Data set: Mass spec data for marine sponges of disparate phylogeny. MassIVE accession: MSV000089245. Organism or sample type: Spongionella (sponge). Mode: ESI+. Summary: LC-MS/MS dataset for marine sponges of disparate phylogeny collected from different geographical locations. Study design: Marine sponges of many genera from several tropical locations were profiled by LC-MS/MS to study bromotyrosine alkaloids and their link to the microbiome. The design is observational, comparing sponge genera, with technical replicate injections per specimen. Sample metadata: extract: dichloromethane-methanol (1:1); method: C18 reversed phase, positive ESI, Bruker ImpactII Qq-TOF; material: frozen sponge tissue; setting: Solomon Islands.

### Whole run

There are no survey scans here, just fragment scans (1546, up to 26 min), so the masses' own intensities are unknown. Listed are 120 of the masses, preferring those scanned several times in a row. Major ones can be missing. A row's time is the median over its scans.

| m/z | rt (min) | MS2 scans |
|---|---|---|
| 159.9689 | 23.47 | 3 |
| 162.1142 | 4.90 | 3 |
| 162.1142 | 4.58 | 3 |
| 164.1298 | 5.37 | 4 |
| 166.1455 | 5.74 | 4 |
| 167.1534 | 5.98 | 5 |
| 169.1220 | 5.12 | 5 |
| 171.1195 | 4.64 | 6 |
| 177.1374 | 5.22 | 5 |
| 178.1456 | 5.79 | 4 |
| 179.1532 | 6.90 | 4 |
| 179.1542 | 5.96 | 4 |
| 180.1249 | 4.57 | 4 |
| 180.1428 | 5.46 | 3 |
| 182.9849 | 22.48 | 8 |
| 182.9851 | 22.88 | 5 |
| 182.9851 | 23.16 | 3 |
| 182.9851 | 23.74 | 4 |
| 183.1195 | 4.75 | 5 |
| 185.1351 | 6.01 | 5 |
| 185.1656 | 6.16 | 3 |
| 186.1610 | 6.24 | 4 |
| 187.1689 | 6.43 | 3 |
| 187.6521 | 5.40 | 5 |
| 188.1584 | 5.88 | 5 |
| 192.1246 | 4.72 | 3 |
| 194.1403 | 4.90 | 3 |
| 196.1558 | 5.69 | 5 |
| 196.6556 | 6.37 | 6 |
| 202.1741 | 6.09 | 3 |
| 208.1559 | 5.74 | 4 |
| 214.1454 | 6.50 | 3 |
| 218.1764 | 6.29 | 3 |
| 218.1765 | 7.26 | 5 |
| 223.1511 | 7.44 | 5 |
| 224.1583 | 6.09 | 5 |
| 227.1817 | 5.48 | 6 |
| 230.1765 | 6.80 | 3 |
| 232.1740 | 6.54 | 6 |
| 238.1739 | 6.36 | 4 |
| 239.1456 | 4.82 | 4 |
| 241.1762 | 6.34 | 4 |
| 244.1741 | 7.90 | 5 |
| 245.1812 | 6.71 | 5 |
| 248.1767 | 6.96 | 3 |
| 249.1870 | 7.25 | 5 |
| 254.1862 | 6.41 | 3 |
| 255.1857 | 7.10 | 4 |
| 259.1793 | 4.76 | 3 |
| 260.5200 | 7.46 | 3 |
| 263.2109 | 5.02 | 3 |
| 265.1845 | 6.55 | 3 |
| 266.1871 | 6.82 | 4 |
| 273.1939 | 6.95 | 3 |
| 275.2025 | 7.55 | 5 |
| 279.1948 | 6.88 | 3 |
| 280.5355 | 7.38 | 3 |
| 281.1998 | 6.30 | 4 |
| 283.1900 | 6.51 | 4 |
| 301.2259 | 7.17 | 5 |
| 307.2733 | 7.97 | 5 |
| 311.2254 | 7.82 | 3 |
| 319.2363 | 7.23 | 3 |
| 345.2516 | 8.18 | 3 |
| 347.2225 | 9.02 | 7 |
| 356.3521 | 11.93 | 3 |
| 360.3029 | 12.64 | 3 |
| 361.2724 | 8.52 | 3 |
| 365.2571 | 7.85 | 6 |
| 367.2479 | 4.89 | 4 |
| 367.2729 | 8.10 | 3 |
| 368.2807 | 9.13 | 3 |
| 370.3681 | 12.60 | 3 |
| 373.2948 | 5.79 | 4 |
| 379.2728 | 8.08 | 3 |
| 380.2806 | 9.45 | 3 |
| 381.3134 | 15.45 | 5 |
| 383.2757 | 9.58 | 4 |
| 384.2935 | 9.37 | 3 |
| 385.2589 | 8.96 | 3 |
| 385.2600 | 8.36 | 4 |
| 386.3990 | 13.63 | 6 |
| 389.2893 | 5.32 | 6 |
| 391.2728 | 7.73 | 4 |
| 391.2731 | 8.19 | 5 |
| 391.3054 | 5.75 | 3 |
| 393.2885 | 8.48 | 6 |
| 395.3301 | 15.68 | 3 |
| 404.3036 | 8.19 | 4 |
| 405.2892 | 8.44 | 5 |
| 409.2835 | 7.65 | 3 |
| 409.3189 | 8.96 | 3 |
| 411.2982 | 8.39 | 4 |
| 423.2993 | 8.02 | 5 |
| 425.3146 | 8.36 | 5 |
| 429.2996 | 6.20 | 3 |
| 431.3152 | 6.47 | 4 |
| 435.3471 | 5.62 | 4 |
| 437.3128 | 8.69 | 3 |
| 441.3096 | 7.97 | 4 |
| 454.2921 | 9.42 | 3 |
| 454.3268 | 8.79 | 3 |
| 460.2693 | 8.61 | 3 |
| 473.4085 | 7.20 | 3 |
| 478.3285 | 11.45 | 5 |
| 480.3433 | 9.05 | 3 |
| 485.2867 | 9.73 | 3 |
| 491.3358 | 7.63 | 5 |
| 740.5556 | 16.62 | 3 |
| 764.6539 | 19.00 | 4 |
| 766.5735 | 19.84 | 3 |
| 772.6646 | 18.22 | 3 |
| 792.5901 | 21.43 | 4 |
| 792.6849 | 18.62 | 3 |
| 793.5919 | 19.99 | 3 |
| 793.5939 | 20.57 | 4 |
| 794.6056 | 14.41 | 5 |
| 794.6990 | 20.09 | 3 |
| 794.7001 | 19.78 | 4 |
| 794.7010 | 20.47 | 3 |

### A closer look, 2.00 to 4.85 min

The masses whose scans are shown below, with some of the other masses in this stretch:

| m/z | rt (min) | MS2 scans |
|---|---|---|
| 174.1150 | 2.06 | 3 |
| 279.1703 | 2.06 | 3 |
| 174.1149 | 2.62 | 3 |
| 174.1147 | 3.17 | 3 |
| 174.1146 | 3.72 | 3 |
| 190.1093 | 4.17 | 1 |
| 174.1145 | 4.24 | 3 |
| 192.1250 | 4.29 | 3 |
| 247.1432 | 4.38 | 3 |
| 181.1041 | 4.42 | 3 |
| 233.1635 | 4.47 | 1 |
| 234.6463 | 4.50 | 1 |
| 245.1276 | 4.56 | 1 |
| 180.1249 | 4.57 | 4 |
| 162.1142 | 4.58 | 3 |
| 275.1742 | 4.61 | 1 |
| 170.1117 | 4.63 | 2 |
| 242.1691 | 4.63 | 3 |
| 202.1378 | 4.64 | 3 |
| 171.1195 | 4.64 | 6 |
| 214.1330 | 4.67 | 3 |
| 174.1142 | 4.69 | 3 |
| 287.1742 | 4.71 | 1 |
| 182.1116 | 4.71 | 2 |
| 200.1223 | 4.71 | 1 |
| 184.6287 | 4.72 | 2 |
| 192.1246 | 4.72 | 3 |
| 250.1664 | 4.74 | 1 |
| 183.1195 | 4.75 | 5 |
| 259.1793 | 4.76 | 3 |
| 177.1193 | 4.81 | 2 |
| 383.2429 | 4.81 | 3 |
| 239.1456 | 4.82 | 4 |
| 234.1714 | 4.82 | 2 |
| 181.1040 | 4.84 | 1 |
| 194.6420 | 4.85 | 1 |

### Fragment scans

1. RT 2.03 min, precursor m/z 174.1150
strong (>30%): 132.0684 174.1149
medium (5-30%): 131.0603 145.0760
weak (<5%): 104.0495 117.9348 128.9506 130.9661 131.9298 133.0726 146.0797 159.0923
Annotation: Fragments with one fitting formula: 104.0495 C7H6N+.

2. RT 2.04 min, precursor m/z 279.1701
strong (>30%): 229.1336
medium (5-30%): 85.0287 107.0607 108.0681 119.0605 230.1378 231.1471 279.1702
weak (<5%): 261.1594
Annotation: Composition C15H23N2O3+; not identified further.
Assigned peaks:
85.0287 C4H5O2+
107.0607 C6H7N2+
119.0605 C7H7N2+
229.1336 C14H17N2O+
231.1471 C14H19N2O+
261.1594 C15H21N2O2+
279.1702 C15H23N2O3+ precursor

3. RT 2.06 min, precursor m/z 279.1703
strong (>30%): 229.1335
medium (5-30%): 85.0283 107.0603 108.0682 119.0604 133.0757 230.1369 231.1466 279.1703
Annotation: Composition C15H23N2O3+; not identified further.
Assigned peaks:
85.0283 C4H5O2+
107.0603 C6H7N2+
119.0604 C7H7N2+
229.1335 C14H17N2O+
279.1703 C15H23N2O3+ precursor

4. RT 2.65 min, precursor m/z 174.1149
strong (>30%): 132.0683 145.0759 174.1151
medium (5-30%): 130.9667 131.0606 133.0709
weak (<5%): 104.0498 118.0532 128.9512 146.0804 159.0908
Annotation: Fragments with one fitting formula: 104.0498 C7H6N+.

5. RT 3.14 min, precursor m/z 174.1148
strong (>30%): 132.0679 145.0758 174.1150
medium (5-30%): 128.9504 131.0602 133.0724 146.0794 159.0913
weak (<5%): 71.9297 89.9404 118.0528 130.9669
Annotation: No annotation.

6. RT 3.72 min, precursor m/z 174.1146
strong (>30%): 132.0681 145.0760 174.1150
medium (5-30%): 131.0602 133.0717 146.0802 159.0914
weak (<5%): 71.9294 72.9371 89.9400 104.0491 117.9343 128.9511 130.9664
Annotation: Fragments with one fitting formula: 104.0491 C7H6N+.

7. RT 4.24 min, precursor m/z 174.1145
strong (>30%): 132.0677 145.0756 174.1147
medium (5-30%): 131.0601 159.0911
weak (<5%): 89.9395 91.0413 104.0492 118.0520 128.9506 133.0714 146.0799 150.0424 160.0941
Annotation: Fragments with one fitting formula: 104.0492 C7H6N+.

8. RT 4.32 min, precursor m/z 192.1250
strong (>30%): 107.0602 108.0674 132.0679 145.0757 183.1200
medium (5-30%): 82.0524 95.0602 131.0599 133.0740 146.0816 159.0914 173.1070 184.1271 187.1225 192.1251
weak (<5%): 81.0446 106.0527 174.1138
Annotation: Fragments with one fitting formula: 131.0599 C8H7N2+, 95.0602 C5H7N2+.

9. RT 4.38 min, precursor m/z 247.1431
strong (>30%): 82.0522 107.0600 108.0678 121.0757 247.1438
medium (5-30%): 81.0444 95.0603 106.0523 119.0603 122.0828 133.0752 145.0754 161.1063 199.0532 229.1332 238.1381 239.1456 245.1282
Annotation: Ion formula probably C14H19N2O2+.
Assigned peaks:
81.0444 C4H5N2+
95.0603 C5H7N2+
107.0600 C6H7N2+
119.0603 C7H7N2+
229.1332 C14H17N2O+
247.1438 C14H19N2O2+ precursor

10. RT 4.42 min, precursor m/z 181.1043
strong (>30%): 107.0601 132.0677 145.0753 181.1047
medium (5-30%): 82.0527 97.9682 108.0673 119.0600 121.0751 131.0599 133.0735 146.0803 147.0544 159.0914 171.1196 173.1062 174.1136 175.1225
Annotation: Unassigned.

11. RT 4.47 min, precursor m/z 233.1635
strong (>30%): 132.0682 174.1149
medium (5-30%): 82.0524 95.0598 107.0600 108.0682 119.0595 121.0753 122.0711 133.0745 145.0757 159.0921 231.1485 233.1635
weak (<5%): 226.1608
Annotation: C14H21N2O+; most likely C14H20N2O as [M+H]+. No structure assigned.
Assigned peaks:
95.0598 C5H7N2+
107.0600 C6H7N2+
119.0595 C7H7N2+
233.1635 C14H21N2O+ precursor

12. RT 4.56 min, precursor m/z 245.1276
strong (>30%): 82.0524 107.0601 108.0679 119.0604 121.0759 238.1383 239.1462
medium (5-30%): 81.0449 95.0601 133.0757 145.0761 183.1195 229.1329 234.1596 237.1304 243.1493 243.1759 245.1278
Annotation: Tentatively Imiloxan, CCn1ccnc1CC1COc2ccccc2O1 or a related isomer (C14H16N2O2, [M+H]+).
Assigned peaks:
81.0449 C4H5N2+
95.0601 C5H7N2+
107.0601 C6H7N2+
119.0604 C7H7N2+
245.1278 C14H17N2O2+ precursor
Possible structures for C14H16N2O2 [M+H]+ (probability):
Imiloxan, CCn1ccnc1CC1COc2ccccc2O1 (25%)
other (75%)

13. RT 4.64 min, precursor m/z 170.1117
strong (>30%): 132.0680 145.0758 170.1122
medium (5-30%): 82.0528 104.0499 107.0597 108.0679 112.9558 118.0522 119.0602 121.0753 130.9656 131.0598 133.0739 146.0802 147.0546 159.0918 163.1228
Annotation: Unassigned.

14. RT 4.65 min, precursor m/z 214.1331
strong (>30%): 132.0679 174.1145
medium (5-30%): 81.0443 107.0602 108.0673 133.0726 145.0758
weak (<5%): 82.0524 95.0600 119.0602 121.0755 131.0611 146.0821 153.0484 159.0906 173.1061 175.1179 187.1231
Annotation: C13H16N3+; most likely C13H15N3 as [M+H]+. No structure assigned.
Assigned peaks:
81.0443 C4H5N2+
95.0600 C5H7N2+
107.0602 C6H7N2+

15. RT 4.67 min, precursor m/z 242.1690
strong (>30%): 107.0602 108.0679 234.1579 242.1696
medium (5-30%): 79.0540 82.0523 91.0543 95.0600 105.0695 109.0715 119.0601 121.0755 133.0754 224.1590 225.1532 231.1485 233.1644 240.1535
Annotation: Mass differences fit H2O to 224.1590. Fragments with one fitting formula: 95.0600 C5H7N2+, 79.0540 C6H7+.

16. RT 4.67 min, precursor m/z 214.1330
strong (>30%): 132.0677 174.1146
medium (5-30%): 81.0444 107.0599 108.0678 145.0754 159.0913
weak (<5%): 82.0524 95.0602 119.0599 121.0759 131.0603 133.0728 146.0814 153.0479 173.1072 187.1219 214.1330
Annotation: C13H16N3+; most likely C13H15N3 as [M+H]+. No structure assigned.
Assigned peaks:
81.0444 C4H5N2+
107.0599 C6H7N2+
214.1330 C13H16N3+ precursor

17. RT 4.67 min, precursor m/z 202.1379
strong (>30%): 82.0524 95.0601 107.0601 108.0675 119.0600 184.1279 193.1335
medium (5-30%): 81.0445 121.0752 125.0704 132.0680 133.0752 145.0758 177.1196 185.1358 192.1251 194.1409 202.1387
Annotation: Mass differences fit H2O to 184.1279.

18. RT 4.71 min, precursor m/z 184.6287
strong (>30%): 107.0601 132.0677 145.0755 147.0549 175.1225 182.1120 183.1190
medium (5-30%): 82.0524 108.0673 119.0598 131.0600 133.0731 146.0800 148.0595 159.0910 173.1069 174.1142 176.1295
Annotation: No confident match or formula.

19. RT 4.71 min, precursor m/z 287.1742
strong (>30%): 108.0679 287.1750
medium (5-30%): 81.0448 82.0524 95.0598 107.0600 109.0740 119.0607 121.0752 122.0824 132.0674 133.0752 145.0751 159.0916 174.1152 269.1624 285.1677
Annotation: C17H23N2O2+; most likely C17H22N2O2 as [M+H]+. No structure assigned.
Assigned peaks:
81.0448 C4H5N2+
95.0598 C5H7N2+
107.0600 C6H7N2+
119.0607 C7H7N2+
269.1624 C17H21N2O+

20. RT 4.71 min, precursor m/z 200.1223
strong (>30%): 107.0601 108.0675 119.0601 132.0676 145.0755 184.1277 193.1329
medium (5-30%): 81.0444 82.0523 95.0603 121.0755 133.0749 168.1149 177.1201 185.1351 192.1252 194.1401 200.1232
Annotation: Fragments with one fitting formula: 95.0603 C5H7N2+, 81.0444 C4H5N2+.

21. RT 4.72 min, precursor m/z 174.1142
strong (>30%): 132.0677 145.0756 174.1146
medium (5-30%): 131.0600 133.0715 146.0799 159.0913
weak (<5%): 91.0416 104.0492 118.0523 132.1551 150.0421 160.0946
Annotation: Fragments with one fitting formula: 131.0600 C8H7N2+, 104.0492 C7H6N+.

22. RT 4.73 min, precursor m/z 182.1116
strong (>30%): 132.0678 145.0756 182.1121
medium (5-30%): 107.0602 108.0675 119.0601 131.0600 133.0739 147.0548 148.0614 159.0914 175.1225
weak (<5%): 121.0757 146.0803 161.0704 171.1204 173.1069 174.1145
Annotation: Not annotated.

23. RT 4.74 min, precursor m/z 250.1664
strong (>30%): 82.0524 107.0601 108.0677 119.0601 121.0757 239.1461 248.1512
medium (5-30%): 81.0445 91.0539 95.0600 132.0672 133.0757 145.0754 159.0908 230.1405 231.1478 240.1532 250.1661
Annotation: Fragments with one fitting formula: 107.0601 C6H7N2+, 95.0600 C5H7N2+, 81.0445 C4H5N2+.

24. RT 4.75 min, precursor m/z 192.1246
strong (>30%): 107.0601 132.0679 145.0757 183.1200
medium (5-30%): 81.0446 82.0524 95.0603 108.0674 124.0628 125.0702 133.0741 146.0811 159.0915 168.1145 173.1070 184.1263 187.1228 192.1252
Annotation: Fragments with one fitting formula: 107.0601 C6H7N2+, 95.0603 C5H7N2+, 81.0446 C4H5N2+.

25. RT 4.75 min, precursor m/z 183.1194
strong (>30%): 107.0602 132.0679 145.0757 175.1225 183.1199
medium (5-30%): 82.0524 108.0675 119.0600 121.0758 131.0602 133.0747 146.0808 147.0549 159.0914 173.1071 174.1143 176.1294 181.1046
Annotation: No annotation.

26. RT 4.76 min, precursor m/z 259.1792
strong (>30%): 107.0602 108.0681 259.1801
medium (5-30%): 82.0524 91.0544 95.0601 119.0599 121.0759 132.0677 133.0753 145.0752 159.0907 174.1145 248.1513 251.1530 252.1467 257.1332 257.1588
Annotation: Tentative formulas, best first: C16H23N2O+, score 0.75. The first would be C16H22N2O as [M+H]+. If C16H23N2O+: fragment formulas: 119.0599 C7H7N2+, 107.0602 C6H7N2+, 95.0601 C5H7N2+, 91.0544 C7H7+.

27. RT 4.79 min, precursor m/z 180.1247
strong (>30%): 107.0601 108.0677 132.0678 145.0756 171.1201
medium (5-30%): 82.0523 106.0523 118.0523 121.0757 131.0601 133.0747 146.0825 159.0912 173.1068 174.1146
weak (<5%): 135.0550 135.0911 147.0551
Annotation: Fragments with one fitting formula: 107.0601 C6H7N2+.

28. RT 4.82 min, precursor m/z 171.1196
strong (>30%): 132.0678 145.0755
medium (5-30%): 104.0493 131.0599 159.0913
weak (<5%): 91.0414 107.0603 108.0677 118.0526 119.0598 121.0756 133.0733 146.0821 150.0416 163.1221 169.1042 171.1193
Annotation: No annotation.

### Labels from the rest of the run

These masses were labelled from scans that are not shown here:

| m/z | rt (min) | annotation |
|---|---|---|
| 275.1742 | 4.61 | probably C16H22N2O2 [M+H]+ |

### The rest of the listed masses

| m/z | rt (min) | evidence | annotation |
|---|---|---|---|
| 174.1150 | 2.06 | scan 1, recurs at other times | unknown (perhaps background, or a peak's tail) |
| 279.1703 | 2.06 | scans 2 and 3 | C15H23N2O3+ |
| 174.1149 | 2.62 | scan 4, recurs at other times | unknown (perhaps background, or a peak's tail) |
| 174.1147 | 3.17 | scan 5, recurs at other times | unknown (perhaps background, or a peak's tail) |
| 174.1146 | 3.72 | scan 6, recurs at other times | unknown (perhaps background, or a peak's tail) |
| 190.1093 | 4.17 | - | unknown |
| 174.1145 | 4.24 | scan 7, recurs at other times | unknown (perhaps background, or a peak's tail) |
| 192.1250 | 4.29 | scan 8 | unknown |
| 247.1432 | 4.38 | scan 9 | tentatively C14H19N2O2+ |
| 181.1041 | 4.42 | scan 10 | unknown |
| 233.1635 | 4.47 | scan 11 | probably C14H20N2O [M+H]+ |
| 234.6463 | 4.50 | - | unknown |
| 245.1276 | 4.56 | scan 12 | tentatively Imiloxan or an isomer, C14H16N2O2 [M+H]+ |
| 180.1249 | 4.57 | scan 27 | unknown |
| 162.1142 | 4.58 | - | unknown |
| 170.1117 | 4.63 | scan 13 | unknown |
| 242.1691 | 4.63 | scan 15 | unknown |
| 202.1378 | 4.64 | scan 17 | unknown |
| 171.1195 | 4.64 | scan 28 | unknown |
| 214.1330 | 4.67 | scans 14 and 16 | probably C13H15N3 [M+H]+ |
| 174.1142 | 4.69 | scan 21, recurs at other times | unknown (perhaps background, or a peak's tail) |
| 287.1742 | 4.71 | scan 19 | probably C17H22N2O2 [M+H]+ |
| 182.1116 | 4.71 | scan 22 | unknown |
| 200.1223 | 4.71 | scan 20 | unknown |
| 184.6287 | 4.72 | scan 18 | unknown |
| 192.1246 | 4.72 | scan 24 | unknown |
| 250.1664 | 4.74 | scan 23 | unknown |
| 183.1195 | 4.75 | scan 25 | unknown |
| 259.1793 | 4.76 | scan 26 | unknown |
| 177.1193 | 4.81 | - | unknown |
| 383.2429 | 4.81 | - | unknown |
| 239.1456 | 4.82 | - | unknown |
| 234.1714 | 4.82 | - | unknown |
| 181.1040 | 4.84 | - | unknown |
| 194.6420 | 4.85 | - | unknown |